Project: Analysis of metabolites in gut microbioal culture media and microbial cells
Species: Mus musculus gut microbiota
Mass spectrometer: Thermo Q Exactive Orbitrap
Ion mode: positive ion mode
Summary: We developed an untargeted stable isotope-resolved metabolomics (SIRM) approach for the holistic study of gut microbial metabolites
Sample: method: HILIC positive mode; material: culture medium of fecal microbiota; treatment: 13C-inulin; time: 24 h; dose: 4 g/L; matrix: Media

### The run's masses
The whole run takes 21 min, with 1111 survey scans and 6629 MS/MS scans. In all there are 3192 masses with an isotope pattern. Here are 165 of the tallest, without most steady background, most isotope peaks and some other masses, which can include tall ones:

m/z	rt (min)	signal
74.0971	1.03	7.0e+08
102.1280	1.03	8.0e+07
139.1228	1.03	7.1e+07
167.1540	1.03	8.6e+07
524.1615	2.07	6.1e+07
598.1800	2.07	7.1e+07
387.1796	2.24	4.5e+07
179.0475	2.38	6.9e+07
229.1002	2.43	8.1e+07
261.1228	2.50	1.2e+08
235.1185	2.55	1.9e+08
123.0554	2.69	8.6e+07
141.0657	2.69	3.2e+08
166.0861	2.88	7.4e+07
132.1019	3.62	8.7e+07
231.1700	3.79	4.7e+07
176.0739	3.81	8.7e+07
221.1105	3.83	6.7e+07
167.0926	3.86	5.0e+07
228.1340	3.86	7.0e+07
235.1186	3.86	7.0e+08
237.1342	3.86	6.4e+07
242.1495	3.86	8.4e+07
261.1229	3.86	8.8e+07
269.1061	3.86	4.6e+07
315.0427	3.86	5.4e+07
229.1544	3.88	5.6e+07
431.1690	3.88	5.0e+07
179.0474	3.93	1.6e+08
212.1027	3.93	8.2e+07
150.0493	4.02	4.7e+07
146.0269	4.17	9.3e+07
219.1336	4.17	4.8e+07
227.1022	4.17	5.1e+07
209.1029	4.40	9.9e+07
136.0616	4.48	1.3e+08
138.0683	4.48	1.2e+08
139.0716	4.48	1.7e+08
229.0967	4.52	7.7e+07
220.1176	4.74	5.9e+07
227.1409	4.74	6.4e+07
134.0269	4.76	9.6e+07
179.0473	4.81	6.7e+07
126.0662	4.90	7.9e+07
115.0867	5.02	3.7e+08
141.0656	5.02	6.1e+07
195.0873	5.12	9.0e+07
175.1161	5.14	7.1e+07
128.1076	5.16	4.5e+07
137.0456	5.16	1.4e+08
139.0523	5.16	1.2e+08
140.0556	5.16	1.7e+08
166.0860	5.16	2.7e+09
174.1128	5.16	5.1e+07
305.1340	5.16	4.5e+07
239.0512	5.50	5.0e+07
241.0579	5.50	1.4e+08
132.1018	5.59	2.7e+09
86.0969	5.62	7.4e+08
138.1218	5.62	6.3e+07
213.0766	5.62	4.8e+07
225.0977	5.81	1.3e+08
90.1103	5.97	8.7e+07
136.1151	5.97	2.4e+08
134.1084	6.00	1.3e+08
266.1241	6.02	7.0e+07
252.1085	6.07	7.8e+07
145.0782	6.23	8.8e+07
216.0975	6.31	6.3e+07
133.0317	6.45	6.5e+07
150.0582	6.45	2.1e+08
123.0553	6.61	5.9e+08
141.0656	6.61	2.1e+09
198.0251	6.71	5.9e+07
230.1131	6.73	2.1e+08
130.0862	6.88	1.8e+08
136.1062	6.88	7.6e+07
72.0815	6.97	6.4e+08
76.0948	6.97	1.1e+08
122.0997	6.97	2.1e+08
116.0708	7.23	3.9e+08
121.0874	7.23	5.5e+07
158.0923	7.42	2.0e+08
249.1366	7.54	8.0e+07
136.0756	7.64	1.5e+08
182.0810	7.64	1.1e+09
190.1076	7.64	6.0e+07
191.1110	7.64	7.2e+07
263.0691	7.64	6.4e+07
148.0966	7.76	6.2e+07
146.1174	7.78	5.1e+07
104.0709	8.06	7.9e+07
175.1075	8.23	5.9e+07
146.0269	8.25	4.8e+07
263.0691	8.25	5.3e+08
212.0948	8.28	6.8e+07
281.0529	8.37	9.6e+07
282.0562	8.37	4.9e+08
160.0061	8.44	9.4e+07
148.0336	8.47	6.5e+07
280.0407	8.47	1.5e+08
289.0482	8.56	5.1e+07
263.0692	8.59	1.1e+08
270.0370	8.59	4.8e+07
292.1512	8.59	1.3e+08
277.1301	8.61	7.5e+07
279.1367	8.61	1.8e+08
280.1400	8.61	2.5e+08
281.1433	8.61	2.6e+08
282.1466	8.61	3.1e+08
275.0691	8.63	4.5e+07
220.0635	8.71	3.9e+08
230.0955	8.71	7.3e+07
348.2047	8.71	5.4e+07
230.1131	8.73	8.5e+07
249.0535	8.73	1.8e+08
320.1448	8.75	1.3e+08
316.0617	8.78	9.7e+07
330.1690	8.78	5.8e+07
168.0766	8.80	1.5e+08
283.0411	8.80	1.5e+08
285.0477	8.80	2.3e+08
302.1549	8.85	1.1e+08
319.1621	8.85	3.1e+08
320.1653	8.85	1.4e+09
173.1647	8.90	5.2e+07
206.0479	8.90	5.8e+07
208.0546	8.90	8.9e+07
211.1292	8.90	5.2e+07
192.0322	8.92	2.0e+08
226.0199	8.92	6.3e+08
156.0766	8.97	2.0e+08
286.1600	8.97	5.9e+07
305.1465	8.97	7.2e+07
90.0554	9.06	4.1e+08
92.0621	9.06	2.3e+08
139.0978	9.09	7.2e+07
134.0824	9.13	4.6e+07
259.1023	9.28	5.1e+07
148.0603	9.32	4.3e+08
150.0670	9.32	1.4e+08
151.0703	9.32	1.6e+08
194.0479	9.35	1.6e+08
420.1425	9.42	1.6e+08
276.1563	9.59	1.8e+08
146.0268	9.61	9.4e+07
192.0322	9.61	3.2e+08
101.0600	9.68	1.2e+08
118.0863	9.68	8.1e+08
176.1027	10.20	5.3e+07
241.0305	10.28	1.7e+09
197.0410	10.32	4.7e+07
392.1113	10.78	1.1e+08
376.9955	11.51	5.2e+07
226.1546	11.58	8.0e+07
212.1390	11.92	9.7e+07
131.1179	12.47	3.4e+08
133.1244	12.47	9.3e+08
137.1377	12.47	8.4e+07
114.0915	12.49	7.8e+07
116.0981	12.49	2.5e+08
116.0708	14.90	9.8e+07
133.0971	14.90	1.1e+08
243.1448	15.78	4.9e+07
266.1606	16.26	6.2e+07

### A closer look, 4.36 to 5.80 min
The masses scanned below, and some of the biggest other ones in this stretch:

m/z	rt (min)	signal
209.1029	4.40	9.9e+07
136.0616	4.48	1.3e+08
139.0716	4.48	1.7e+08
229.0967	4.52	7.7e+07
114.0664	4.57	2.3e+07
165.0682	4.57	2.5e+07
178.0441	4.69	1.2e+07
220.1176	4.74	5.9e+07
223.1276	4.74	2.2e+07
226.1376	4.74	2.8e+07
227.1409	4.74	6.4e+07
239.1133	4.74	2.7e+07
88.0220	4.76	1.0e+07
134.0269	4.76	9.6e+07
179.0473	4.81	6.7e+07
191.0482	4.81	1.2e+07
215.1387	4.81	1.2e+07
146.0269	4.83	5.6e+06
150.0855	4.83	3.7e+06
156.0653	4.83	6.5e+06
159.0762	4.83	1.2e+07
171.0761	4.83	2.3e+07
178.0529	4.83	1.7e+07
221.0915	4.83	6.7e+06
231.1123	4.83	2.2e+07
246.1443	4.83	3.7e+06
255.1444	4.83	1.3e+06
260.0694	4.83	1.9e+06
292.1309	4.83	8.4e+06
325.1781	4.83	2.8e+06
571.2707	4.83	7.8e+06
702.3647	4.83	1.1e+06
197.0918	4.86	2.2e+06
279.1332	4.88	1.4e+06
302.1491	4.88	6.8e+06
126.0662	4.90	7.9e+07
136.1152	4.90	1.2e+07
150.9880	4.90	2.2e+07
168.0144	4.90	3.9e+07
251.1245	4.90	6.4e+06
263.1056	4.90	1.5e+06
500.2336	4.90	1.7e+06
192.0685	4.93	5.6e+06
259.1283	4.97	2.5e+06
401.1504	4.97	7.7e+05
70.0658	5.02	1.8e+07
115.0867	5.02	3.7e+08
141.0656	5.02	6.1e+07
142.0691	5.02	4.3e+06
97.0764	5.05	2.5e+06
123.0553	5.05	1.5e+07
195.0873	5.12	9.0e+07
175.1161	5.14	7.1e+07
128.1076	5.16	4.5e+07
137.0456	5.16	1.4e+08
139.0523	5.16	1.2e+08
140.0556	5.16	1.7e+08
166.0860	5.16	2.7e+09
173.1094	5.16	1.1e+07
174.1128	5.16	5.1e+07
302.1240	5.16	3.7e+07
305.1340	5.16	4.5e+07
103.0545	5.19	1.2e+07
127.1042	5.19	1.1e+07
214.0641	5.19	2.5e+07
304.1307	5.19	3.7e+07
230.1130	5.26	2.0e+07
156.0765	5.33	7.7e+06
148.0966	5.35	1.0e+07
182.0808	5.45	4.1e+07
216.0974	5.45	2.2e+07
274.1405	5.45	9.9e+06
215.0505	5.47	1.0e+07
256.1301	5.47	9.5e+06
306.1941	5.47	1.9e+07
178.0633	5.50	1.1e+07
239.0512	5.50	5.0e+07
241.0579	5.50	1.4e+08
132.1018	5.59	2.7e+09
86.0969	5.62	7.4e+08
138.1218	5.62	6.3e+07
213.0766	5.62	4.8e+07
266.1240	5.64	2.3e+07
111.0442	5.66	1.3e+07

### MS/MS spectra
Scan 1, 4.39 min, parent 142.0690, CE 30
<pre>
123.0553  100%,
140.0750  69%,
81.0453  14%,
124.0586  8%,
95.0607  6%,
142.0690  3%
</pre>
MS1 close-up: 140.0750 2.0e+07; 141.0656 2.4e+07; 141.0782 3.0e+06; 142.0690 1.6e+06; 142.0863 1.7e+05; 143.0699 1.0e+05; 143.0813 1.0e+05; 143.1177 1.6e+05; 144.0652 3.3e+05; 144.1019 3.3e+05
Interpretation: Ion C6H9N2O2+, likely [M+H]+ of C6H8N2O2; structure open. Estimated probability 0.93. Class: Azoles. The selected precursor is its M+1 isotope peak.

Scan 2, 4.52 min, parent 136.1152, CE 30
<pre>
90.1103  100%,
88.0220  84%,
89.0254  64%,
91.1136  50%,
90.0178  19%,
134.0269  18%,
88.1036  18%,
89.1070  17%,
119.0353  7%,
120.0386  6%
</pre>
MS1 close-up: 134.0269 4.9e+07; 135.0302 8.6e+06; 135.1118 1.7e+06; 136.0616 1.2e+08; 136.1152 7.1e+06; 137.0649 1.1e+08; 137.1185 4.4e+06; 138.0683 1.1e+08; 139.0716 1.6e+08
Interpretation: Mass differences fit CH2O2 to 90.1103. Formula: undetermined. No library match. The spectrum may be mixed.

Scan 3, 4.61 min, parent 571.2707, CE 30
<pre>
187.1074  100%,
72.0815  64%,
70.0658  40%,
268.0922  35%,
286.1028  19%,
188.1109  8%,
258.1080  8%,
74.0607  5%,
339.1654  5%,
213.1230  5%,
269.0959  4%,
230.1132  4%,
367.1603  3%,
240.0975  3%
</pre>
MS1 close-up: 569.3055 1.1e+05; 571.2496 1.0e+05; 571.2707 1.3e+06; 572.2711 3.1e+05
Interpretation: Tentative composition C24H39N6O10+. Estimated probability 0.64.
Peaks: 286.1028 C11H16N3O6+ | 268.0922 C11H14N3O5+ | 258.1080 C10H16N3O5+ | 230.1132 C9H16N3O4+ | 213.1230 C10H17N2O3+ | 187.1074 C8H15N2O3+ | 74.0607 C3H8NO+ | 72.0815 C4H10N+ | 70.0658 C4H8N+

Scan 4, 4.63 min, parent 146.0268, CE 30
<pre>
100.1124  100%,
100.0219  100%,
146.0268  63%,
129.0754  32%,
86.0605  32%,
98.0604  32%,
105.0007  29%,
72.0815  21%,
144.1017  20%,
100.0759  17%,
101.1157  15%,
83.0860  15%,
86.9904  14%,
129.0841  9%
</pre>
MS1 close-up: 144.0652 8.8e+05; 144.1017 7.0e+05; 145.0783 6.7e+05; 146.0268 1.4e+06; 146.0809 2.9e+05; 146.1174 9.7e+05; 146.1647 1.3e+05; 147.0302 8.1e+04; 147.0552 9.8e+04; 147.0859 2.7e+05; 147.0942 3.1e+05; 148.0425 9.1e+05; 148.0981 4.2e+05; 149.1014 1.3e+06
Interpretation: Ion C5H8NO2S+, likely [M+H]+ of C5H7NO2S; structure open.

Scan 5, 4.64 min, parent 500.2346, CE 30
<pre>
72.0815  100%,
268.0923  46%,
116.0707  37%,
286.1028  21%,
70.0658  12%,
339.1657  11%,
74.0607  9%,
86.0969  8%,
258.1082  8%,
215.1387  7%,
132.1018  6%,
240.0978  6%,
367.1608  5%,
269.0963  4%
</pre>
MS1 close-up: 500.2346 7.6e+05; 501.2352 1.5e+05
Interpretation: Tentative composition C21H34N5O9+. Estimated probability 0.69.
Peaks: 367.1608 C16H23N4O6+ (loss of C5H11NO3) | 286.1028 C11H16N3O6+ | 268.0923 C11H14N3O5+ | 258.1082 C10H16N3O5+ | 240.0978 C10H14N3O4+ | 215.1387 C10H19N2O3+ | 132.1018 C6H14NO2+ | 116.0707 C5H10NO2+ | 86.0969 C5H12N+ | 74.0607 C3H8NO+ | 72.0815 C4H10N+ | 70.0658 C4H8N+

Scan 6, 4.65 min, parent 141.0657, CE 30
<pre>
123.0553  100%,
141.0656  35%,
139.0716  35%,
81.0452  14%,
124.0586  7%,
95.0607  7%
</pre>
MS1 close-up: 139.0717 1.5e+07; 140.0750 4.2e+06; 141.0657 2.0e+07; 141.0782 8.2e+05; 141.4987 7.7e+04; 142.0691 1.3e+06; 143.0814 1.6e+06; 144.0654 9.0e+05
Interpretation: Ion C6H9N2O2+, likely [M+H]+ of C6H8N2O2; structure open. Estimated probability 0.83.
Peaks: 141.0656 C6H9N2O2+ (precursor) | 123.0553 C6H7N2O+ (loss of H2O) | 95.0607 C5H7N2+ (loss of CH2O2) | 81.0452 C4H5N2+ (loss of C2H4O2)
Chance of each structure for C6H8N2O2 [M+H]+: imidazole propionate, O=C(O)CCc1c[nH]cn1: 37% | 3-(1H-imidazol-5-yl)prop-2-ene-1,1-diol, OC(O)C=Cc1cnc[nH]1: 5% | something else: 58%

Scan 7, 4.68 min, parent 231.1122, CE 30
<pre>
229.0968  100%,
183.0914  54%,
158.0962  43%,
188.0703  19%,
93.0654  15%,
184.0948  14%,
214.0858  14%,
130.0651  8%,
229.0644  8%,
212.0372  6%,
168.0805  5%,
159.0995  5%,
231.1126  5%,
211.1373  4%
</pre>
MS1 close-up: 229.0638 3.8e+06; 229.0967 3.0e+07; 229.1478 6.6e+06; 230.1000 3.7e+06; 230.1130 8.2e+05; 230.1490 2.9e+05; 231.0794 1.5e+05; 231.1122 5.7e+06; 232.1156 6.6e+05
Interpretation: The ion is C13H15N2O2+. Estimated probability 1.00. Class: Harmala alkaloids.
Peaks: 231.1126 C13H15N2O2+ (precursor) | 214.0858 C13H12NO2+ (loss of NH3) | 188.0703 C11H10NO2+ (loss of C2H5N) | 183.0914 C12H11N2+ (loss of CH4O2) | 168.0805 C12H10N+ (loss of CH5NO2) | 158.0962 C11H12N+ (loss of C2H3NO2) | 130.0651 C9H8N+ (loss of C4H7NO2) | 93.0654 C2H9N2O2+ (loss of C11H6)

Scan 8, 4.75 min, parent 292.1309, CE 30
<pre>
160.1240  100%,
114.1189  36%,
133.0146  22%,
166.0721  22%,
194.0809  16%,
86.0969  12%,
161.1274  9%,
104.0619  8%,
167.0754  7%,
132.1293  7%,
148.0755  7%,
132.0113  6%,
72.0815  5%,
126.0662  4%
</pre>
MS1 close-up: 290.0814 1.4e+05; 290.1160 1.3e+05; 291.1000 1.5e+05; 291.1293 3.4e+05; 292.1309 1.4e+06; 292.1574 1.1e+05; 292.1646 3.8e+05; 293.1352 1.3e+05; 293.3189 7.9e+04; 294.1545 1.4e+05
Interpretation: Small ions: 86.0969 C5H12N+, 72.0815 C4H10N+. Formula: undetermined. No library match.

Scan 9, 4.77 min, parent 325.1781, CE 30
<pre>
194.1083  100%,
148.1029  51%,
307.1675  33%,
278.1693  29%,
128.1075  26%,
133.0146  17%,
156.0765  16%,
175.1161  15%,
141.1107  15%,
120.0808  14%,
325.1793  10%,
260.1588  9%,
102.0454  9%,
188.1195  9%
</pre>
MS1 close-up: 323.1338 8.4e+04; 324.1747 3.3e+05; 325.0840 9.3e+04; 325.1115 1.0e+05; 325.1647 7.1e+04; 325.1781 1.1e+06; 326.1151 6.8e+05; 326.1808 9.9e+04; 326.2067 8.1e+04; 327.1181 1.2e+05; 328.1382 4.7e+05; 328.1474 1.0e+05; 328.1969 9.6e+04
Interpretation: Mass differences fit H2O to 307.1675. Small ions: 128.1075 C7H14NO+, 120.0808 C8H10N+. Formula: undetermined. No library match.

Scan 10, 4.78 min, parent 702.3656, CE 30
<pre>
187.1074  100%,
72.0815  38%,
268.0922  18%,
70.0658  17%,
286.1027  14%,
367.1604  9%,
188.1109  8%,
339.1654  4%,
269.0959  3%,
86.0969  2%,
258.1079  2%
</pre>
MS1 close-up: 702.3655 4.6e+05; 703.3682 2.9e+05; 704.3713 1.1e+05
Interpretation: Small ions: 72.0815 C4H10N+, 70.0658 C4H8N+. Often a marker: 70.0658 (proline immonium); isomers are possible. Formula: undetermined. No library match.

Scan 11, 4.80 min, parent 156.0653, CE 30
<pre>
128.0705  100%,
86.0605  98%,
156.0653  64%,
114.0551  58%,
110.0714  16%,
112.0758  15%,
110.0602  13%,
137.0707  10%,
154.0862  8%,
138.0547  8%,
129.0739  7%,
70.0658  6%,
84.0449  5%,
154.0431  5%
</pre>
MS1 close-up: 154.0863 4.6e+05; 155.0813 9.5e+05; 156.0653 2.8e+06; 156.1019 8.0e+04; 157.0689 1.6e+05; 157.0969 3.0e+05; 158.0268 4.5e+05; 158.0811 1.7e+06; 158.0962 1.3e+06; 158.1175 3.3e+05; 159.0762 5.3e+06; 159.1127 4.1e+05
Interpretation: The ion is C7H10NO3+. Estimated probability 1.00.
Peaks: 156.0653 C7H10NO3+ (precursor) | 138.0547 C7H8NO2+ (loss of H2O) | 128.0705 C6H10NO2+ (loss of CO) | 114.0551 C5H8NO2+ (loss of C2H2O) | 112.0758 C6H10NO+ (loss of CO2) | 110.0602 C6H8NO+ (loss of CH2O2) | 86.0605 C4H8NO+ (loss of C3H2O2) | 84.0449 C4H6NO+ (loss of C3H4O2) | 70.0658 C4H8N+ (loss of C3H2O3)

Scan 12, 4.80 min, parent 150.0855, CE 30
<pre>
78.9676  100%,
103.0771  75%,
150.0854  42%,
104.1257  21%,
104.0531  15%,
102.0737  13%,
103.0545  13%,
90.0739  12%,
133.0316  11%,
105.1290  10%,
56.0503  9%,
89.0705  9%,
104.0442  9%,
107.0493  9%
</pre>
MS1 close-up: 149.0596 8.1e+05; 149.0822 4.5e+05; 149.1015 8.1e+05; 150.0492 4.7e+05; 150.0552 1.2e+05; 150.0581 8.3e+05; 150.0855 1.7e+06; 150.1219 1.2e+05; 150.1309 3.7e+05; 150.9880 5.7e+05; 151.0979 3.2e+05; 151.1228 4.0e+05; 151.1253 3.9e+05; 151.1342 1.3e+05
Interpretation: Small ions: 89.0705 C3H9N2O+. Formula: undetermined. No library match. The spectrum may be mixed.

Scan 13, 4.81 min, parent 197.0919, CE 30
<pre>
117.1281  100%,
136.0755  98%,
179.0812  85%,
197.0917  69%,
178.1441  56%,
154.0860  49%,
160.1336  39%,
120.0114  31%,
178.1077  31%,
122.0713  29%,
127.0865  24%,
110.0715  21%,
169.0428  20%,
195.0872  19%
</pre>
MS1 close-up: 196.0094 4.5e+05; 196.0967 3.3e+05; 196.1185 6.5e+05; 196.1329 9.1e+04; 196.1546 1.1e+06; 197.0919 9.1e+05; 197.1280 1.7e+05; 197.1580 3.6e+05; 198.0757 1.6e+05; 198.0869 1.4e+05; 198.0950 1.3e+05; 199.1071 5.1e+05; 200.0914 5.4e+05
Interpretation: Tentative composition C9H13N2O3+.

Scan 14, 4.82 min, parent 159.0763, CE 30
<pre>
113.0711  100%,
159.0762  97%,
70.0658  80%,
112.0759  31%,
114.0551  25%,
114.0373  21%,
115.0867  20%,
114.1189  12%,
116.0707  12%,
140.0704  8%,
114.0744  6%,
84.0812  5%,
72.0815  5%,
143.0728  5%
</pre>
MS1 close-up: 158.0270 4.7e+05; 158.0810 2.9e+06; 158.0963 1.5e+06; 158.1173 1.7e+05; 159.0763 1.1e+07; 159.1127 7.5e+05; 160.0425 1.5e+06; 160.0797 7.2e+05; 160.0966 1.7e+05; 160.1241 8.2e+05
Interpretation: The ion is C6H11N2O3+. Estimated probability 1.00.
Peaks: 159.0762 C6H11N2O3+ (precursor) | 116.0707 C5H10NO2+ (loss of HNCO) | 115.0867 C5H11N2O+ (loss of CO2) | 114.0551 C5H8NO2+ (loss of CH3NO) | 113.0711 C5H9N2O+ (loss of CH2O2) | 84.0812 C5H10N+ (loss of CHNO3) | 72.0815 C4H10N+ (loss of C2HNO3) | 70.0658 C4H8N+ (loss of C2H3NO3)

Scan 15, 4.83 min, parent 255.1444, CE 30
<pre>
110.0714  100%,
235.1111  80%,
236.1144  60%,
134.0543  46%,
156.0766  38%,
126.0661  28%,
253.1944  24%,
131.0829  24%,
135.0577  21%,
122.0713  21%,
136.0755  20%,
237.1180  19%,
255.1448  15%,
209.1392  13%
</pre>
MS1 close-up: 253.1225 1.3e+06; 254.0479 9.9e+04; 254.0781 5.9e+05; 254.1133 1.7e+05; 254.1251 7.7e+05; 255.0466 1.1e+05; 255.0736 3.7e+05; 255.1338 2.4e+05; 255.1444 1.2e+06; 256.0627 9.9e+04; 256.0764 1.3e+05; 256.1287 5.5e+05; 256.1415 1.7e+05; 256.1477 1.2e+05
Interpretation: Tentative composition C11H19N4O3+.

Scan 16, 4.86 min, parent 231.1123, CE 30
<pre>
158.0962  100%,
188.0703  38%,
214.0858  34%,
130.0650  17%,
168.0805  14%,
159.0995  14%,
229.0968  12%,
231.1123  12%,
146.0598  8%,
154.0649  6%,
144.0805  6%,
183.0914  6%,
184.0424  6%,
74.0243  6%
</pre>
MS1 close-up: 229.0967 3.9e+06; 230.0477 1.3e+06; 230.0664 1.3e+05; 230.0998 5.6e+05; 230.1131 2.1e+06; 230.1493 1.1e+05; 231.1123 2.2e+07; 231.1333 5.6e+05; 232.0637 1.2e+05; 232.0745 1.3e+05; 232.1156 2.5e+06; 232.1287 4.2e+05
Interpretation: [M+H]+ of Tetrahydroharman-3-carboxylic acid (C13H14N2O2); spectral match. CC1NC(C(=O)O)Cc2c1[nH]c1ccccc21 No standard was run, so an isomer is possible.
Peaks: 231.1123 C13H15N2O2+ (precursor) | 214.0858 C13H12NO2+ (loss of NH3) | 188.0703 C11H10NO2+ (loss of C2H5N) | 168.0805 C12H10N+ (loss of CH5NO2) | 158.0962 C11H12N+ (loss of C2H3NO2) | 154.0649 C11H8N+ (loss of C2H7NO2) | 146.0598 C9H8NO+ (loss of C4H7NO) | 144.0805 C10H10N+ (loss of C3H5NO2) | 130.0650 C9H8N+ indolylmethyl (quinolinium) | 74.0243 C2H4NO2+ (loss of C11H11N)

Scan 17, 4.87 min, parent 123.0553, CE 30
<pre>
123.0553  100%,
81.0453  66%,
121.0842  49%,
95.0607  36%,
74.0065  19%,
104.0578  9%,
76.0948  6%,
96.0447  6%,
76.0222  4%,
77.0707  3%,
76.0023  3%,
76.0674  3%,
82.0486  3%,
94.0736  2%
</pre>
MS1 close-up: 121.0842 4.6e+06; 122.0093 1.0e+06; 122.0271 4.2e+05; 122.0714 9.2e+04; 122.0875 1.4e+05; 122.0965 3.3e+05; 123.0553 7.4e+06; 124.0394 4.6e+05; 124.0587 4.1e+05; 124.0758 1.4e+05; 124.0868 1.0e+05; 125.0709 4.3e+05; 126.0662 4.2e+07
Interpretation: This mass peaks at the same time as that of scan 6, which has this ion among its fragments, so it may be a piece broken off in the ion source. From this scan alone: Likely 2-Acetylpyrazine, CC(=O)c1cnccn1 (C6H6N2O, [M+H]+). Estimated probability 0.78. Class: Organooxygen compounds. A better scan would help confirm this.
Peaks: 123.0553 C6H7N2O+ (precursor) | 96.0447 C5H6NO+ (loss of HCN) | 95.0607 C5H7N2+ (loss of CO) | 81.0453 C4H5N2+ (loss of C2H2O)
Chance of each structure for C6H6N2O [M+H]+: 2-Acetylpyrazine, CC(=O)c1cnccn1: 78% | something else: 22%

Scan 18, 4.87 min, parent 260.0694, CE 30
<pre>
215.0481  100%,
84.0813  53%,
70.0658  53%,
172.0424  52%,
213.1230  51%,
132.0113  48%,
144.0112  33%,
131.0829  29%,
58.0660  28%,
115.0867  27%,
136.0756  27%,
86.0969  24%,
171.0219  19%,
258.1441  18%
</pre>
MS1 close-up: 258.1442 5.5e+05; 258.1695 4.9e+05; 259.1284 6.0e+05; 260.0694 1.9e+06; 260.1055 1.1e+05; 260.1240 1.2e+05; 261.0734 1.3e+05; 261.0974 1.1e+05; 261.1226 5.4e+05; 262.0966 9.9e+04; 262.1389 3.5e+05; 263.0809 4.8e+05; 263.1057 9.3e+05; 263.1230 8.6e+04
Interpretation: Mass differences fit CH3NO to 215.0481. Tentative formulas, best first: C9H14N3O4S+, score 0.89. Top candidate: [M+H]+ of C9H13N3O4S. Assuming C9H14N3O4S+: fragment formulas: 215.0481 C8H11N2O3S+, 172.0424 C7H10NO2S+, 171.0219 C6H7N2O2S+, 144.0112 C5H6NO2S+, 136.0756 C8H10NO+, 132.0113 C4H6NO2S+, 115.0867 C5H11N2O+, 86.0969 C5H12N+, 84.0813 C5H10N+, 70.0658 C4H8N+, 58.0660 C3H8N+. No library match.

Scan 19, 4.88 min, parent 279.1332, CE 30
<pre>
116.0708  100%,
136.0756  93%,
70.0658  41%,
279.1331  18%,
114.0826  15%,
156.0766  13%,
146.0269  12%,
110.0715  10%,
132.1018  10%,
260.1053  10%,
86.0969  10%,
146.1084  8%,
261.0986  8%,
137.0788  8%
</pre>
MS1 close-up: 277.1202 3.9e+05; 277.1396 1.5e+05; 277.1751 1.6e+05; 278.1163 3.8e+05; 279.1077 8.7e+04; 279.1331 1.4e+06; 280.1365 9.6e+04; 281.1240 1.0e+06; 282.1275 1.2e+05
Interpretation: [M+H]+ of C14H18N2O4; probably tyrosyl-proline, NC(Cc1ccc(O)cc1)C(=O)N1CCCC1C(=O)O or a near isomer. Estimated probability 0.75. Class: Carboxylic acids and derivatives.
Peaks: 279.1331 C14H19N2O4+ (precursor) | 136.0756 C8H10NO+ (loss of C6H9NO3) | 132.1018 C6H14NO2+ (loss of C8H5NO2) | 116.0708 C5H10NO2+ (loss of C9H9NO2) | 86.0969 C5H12N+ (loss of C9H7NO4) | 70.0658 C4H8N+
Chance of each structure for C14H18N2O4 [M+H]+: tyrosyl-proline, NC(Cc1ccc(O)cc1)C(=O)N1CCCC1C(=O)O: 43% | NC(Cc1cccc(O)c1)C(=O)N1CCCC1C(=O)O (in silico): 3% | something else: 54%

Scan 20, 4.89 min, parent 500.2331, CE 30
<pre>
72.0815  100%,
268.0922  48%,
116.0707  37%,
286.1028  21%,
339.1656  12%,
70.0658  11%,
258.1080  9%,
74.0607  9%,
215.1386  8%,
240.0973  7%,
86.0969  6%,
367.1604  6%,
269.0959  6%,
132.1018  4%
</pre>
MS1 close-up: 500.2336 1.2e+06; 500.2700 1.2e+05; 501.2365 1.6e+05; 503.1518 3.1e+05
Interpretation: Tentative composition C21H34N5O9+. Estimated probability 0.69.
Peaks: 367.1604 C16H23N4O6+ (loss of C5H11NO3) | 286.1028 C11H16N3O6+ | 268.0922 C11H14N3O5+ | 258.1080 C10H16N3O5+ | 240.0973 C10H14N3O4+ | 215.1386 C10H19N2O3+ | 116.0707 C5H10NO2+ | 86.0969 C5H12N+ | 74.0607 C3H8NO+ | 72.0815 C4H10N+ | 70.0658 C4H8N+

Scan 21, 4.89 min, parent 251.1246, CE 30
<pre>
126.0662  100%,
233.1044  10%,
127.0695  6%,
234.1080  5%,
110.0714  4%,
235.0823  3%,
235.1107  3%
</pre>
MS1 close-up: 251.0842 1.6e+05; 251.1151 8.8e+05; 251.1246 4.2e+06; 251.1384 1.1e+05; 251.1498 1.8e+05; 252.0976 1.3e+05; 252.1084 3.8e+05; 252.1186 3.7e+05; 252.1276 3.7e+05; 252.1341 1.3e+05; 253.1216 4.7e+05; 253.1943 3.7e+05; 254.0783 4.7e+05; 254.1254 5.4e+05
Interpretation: [2M+H]+ of C5H7N3O; best candidate, uncertain: 5-methylcytosine, Cc1cnc(=O)[nH]c1N. Another ion of the same compound would help confirm this. Estimated probability 0.53.
Peaks: 126.0662 C5H8N3O+ (loss of C5H7N3O)

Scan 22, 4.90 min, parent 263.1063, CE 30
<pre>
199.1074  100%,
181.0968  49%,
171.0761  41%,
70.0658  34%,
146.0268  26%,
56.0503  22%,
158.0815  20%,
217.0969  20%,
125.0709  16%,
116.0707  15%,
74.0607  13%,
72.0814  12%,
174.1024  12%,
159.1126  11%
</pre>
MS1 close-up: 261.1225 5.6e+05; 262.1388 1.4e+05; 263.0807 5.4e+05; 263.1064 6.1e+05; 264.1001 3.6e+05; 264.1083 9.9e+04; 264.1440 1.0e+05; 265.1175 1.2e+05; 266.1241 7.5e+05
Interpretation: Tentative formulas, best first: C10H19N2O4S+, score 0.72. Top candidate: [M+H]+ of C10H18N2O4S. Assuming C10H19N2O4S+: fragment formulas: 199.1074 C9H15N2O3+, 181.0968 C9H13N2O2+, 171.0761 C7H11N2O3+, 159.1126 C7H15N2O2+, 158.0815 C7H12NO3+, 146.0268 C5H8NO2S+, 125.0709 C6H9N2O+, 116.0707 C5H10NO2+, 74.0607 C3H8NO+, 72.0814 C4H10N+, 70.0658 C4H8N+, 56.0503 C3H6N+. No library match.

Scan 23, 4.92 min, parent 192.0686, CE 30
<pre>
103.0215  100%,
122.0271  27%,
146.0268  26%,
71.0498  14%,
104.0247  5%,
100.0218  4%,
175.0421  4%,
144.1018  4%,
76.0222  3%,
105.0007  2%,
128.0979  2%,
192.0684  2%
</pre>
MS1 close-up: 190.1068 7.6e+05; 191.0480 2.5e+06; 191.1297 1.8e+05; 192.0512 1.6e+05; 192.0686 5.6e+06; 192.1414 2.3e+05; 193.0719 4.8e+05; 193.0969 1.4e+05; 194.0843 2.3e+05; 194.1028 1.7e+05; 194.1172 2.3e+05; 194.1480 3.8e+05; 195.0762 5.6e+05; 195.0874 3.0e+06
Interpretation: Ion C7H14NO3S+, likely [M+H]+ of C7H13NO3S; structure open. Estimated probability 0.97. Class: Carboxylic acids and derivatives.
Peaks: 192.0684 C7H14NO3S+ (precursor) | 146.0268 C5H8NO2S+ (loss of C2H6O) | 122.0271 C3H8NO2S+ (loss of C4H6O) | 103.0215 C4H7OS+ (loss of C3H7NO2) | 100.0218 C4H6NS+ (loss of C3H8O3) | 71.0498 C4H7O+ (loss of C3H7NO2S)
Chance of each structure for C7H13NO3S [M+H]+: CC(=O)CCSCC(N)C(=O)O (in silico): 18% | 2-(4-hydroxybut-2-enylamino)-3-sulfanylpropanoic acid, O=C(O)C(CS)NCC=CCO: 6% | 2-amino-3-(4-oxobutan-2-ylsulfanyl)propanoic acid, CC(CC=O)SCC(N)C(=O)O: 4% | something else: 72%

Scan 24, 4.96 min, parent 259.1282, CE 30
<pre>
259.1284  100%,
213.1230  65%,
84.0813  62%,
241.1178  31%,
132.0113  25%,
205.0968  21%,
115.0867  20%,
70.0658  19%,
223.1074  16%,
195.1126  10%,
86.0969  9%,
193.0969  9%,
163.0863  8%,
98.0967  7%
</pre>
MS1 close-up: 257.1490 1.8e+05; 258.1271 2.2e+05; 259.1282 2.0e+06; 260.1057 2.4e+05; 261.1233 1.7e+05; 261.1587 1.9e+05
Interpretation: Ion C11H19N2O5+, likely [M+H]+ of C11H18N2O5; structure open. Estimated probability 0.87. Class: Carboxylic acids and derivatives.
Peaks: 259.1284 C11H19N2O5+ (precursor) | 241.1178 C11H17N2O4+ (loss of H2O) | 223.1074 C11H15N2O3+ (loss of 2 H2O) | 213.1230 C10H17N2O3+ (loss of CH2O2) | 205.0968 C11H13N2O2+ (loss of 3 H2O) | 195.1126 C10H15N2O2+ (loss of CH2O2 + H2O) | 193.0969 C10H13N2O2+ | 163.0863 C9H11N2O+ | 115.0867 C5H11N2O+ (loss of C6H8O4) | 98.0967 C6H12N+ (loss of C5H7NO5) | 86.0969 C5H12N+ (loss of C6H7NO5) | 84.0813 C5H10N+ (loss of C6H9NO5) | 70.0658 C4H8N+ (loss of C7H11NO5)

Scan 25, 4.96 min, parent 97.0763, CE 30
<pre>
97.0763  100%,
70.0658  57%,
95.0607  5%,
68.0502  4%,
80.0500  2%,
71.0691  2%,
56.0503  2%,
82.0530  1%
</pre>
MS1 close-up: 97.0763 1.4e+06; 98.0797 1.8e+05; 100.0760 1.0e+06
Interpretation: The ion is C5H9N2+. Estimated probability 1.00.
Peaks: 97.0763 C5H9N2+ (precursor) | 70.0658 C4H8N+ (loss of HCN) | 68.0502 C4H6N+ (loss of CH3N)
Chance of each structure for C5H8N2 [M+H]+: 5-ethyl-1H-imidazole, CCc1cnc[nH]1: 7% | 4,5-dimethyl-1H-imidazole, Cc1nc[nH]c1C: 4% | something else: 89%

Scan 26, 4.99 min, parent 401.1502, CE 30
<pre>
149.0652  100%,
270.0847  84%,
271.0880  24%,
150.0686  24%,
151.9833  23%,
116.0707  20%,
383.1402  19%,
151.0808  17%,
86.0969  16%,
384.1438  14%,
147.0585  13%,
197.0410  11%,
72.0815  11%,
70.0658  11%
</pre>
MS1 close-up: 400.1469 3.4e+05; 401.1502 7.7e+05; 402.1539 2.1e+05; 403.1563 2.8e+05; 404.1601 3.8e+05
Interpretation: Mass differences fit H2O to 383.1402. Small ions: 116.0707 C5H10NO2+, 86.0969 C5H12N+, 72.0815 C4H10N+, 70.0658 C4H8N+. Often a marker: 86.0969 (leucine or isoleucine immonium); isomers are possible. Formula: undetermined. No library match.

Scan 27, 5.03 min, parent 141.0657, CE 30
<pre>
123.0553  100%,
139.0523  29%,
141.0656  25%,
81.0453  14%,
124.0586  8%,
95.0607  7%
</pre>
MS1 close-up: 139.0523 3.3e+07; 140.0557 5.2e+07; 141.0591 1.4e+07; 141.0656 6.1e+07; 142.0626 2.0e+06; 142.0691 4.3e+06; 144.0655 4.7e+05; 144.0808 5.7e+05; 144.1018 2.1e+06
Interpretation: [M+H]+ of C6H8N2O2; best candidate, uncertain: imidazole propionate, O=C(O)CCc1c[nH]cn1. Estimated probability 0.51. Class: Azoles.
Peaks: 141.0656 C6H9N2O2+ (precursor) | 123.0553 C6H7N2O+ (loss of H2O) | 95.0607 C5H7N2+ (loss of CH2O2) | 81.0453 C4H5N2+ (loss of C2H4O2)
Chance of each structure for C6H8N2O2 [M+H]+: imidazole propionate, O=C(O)CCc1c[nH]cn1: 51% | 2-(1,2-dihydropyrazin-2-yl)acetic acid, O=C(O)CC1C=NC=CN1: 5% | something else: 44%

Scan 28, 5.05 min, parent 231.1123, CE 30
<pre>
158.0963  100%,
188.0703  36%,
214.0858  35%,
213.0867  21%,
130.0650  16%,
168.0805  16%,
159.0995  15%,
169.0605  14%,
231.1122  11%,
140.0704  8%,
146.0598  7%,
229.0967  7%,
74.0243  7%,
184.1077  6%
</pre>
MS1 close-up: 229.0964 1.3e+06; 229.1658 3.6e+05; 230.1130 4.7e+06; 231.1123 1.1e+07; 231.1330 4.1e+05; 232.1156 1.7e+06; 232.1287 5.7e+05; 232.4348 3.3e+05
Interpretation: C13H14N2O2, [M+H]+: Tetrahydroharman-3-carboxylic acid or an isomer (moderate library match). C1(C)NC(C(=O)O)Cc2c1[nH]c1ccccc21.
Peaks: 231.1122 C13H15N2O2+ (precursor) | 214.0858 C13H12NO2+ (loss of NH3) | 188.0703 C11H10NO2+ (loss of C2H5N) | 168.0805 C12H10N+ (loss of CH5NO2) | 158.0963 C11H12N+ (loss of C2H3NO2) | 146.0598 C9H8NO+ (loss of C4H7NO) | 130.0650 C9H8N+ (loss of C4H7NO2) | 74.0243 C2H4NO2+ (loss of C11H11N)

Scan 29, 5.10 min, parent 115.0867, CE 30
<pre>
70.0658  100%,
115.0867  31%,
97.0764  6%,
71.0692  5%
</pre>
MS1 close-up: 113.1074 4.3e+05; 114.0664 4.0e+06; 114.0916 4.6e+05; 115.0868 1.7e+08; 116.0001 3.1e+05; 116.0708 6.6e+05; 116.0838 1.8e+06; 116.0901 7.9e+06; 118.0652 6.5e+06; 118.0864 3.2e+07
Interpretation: The ion is C5H11N2O+. Estimated probability 1.00. Class: Carboxylic acids and derivatives.
Peaks: 115.0867 C5H11N2O+ (precursor) | 97.0764 C5H9N2+ (loss of H2O) | 70.0658 C4H8N+ (loss of CH3NO)
Chance of each structure: 3-aminopiperidin-2-one, NC1CCCNC1=O as [M+H]+: 29% | Ornithine, NCCCC(N)C(=O)O as [M+H-H2O]+: 16% | prolinamide, NC(=O)C1CCCN1 as [M+H]+: 4% | something else: 51%

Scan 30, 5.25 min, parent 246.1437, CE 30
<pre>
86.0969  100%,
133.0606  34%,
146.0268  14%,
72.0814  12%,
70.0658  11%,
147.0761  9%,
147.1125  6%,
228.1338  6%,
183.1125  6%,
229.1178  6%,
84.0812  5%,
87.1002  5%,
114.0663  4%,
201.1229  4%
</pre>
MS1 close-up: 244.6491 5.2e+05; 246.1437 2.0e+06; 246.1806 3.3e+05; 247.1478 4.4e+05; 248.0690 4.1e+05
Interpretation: Ion C10H20N3O4+, likely [M+H]+ of C10H19N3O4; structure open. Estimated probability 0.91. Class: Carboxylic acids and derivatives.
Peaks: 229.1178 C10H17N2O4+ (loss of NH3) | 228.1338 C10H18N3O3+ (loss of H2O) | 183.1125 C9H15N2O2+ (loss of CH5NO2) | 147.1125 C6H15N2O2+ (loss of C4H5NO2) | 147.0761 C5H11N2O3+ (loss of C5H9NO) | 133.0606 C4H9N2O3+ (loss of C6H11NO) | 86.0969 C5H12N+ (loss of C5H8N2O4) | 84.0812 C5H10N+ (loss of C5H10N2O4) | 72.0814 C4H10N+ (loss of C6H10N2O4) | 70.0658 C4H8N+ (loss of C6H12N2O4)

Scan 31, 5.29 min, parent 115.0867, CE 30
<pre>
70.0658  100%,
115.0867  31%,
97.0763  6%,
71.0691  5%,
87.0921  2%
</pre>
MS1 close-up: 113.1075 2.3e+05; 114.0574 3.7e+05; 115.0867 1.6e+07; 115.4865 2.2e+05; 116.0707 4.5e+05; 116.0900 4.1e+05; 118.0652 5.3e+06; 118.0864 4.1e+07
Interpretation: The ion is C5H11N2O+. Estimated probability 1.00. Class: Carboxylic acids and derivatives.
Peaks: 115.0867 C5H11N2O+ (precursor) | 97.0763 C5H9N2+ (loss of H2O) | 70.0658 C4H8N+ (loss of CH3NO)
Chance of each structure: 3-aminopiperidin-2-one, NC1CCCNC1=O as [M+H]+: 29% | Ornithine, NCCCC(N)C(=O)O as [M+H-H2O]+: 16% | prolinamide, NC(=O)C1CCCN1 as [M+H]+: 4% | something else: 51%

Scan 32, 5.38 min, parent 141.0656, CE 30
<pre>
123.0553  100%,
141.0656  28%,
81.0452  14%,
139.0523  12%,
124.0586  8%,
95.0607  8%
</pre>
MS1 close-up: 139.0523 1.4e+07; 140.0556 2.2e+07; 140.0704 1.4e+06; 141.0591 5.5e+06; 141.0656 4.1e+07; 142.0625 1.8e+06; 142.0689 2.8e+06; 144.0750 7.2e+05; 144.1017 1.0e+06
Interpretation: Ion C6H9N2O2+, likely [M+H]+ of C6H8N2O2; structure open. Estimated probability 0.73.
Peaks: 141.0656 C6H9N2O2+ (precursor) | 123.0553 C6H7N2O+ (loss of H2O) | 95.0607 C5H7N2+ (loss of CH2O2) | 81.0452 C4H5N2+ (loss of C2H4O2)
Chance of each structure for C6H8N2O2 [M+H]+: imidazole propionate, O=C(O)CCc1c[nH]cn1: 15% | something else: 85%

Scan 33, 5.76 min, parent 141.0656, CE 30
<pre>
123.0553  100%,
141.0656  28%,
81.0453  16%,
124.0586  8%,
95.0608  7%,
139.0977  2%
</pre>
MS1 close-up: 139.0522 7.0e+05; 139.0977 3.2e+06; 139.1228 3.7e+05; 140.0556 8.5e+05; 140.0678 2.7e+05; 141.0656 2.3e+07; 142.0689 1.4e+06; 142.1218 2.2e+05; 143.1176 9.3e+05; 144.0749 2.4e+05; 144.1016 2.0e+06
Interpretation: [M+H]+ of C6H8N2O2; best candidate, uncertain: imidazole propionate, O=C(O)CCc1c[nH]cn1. Estimated probability 0.53. Class: Azoles.
Peaks: 141.0656 C6H9N2O2+ (precursor) | 123.0553 C6H7N2O+ (loss of H2O) | 95.0608 C5H7N2+ (loss of CH2O2) | 81.0453 C4H5N2+ (loss of C2H4O2)
Chance of each structure for C6H8N2O2 [M+H]+: imidazole propionate, O=C(O)CCc1c[nH]cn1: 53% | 2-(1,2-dihydropyrazin-2-yl)acetic acid, O=C(O)CC1C=NC=CN1: 5% | something else: 42%

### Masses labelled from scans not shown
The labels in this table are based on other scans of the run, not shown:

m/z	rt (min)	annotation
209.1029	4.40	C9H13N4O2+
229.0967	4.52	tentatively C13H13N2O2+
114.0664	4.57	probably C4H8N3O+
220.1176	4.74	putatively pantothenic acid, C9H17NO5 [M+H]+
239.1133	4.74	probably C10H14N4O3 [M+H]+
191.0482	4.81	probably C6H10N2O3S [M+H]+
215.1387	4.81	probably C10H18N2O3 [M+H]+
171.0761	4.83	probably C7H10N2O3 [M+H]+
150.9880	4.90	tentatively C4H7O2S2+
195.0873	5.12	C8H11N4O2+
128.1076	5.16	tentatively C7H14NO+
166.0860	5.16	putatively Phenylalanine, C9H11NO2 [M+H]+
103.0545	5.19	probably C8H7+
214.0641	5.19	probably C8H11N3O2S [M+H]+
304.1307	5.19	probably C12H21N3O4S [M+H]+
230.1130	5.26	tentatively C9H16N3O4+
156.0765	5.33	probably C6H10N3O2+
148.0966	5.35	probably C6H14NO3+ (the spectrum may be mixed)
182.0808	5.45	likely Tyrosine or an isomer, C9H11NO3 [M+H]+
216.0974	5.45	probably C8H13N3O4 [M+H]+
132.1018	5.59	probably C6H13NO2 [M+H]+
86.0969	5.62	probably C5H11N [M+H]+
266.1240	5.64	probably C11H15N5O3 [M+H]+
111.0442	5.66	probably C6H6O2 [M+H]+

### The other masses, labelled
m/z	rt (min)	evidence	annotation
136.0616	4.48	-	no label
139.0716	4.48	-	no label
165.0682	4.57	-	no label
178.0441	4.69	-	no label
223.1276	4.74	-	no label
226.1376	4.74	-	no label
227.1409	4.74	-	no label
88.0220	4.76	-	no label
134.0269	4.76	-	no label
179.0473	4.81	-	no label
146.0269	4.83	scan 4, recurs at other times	probably C5H7NO2S [M+H]+ (perhaps background, or a peak's tail)
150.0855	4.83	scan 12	no label
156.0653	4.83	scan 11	C7H10NO3+
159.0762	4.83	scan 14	C6H11N2O3+
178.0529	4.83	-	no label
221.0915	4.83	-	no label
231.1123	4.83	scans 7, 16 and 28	putatively Tetrahydroharman-3-carboxylic acid, C13H14N2O2 [M+H]+
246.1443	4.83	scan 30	probably C10H19N3O4 [M+H]+
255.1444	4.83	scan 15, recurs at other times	tentatively C11H19N4O3+ (perhaps background, or a peak's tail)
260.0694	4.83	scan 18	no label
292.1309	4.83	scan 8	no label
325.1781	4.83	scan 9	no label
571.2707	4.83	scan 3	tentatively C24H39N6O10+
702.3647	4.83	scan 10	no label
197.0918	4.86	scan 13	tentatively C9H13N2O3+
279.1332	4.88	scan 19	likely tyrosyl-proline or an isomer, C14H18N2O4 [M+H]+
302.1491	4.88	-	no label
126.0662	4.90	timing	probably [M+H]+ of the molecule that gives 251.1245 (tentatively 5-methylcytosine)
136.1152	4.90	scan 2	no label
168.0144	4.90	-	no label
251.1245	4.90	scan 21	tentatively 5-methylcytosine, C5H7N3O [2M+H]+
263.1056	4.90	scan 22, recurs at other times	no label (perhaps background, or a peak's tail)
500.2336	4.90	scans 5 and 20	tentatively C21H34N5O9+
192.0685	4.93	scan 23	probably C7H13NO3S [M+H]+
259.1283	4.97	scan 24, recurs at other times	probably C11H18N2O5 [M+H]+ (perhaps background, or a peak's tail)
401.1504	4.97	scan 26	no label
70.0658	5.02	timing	probably an in-source fragment of the molecule that gives 115.0867 (C5H11N2O+)
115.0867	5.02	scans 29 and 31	C5H11N2O+
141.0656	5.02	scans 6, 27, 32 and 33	tentatively imidazole propionate, C6H8N2O2 [M+H]+
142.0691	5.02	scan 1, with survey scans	probably an isotope peak of 141.0656
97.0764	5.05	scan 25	C5H9N2+
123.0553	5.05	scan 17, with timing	likely 2-Acetylpyrazine, C6H6N2O [M+H]+, though it may just be an in-source fragment of the molecule that gives 141.0656 (tentatively imidazole propionate)
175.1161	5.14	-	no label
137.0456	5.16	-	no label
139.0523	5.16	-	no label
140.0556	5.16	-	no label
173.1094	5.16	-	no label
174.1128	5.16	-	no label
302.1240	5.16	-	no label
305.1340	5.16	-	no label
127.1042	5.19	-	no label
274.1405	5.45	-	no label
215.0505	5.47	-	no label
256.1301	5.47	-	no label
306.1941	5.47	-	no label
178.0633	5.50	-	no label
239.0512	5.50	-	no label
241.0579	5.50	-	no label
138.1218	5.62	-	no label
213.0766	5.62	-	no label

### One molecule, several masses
- At 4.90 min, 2 masses probably come from one molecule, tentatively 5-methylcytosine (C5H7N3O): 251.1245 [2M+H]+ and 126.0662 [M+H]+.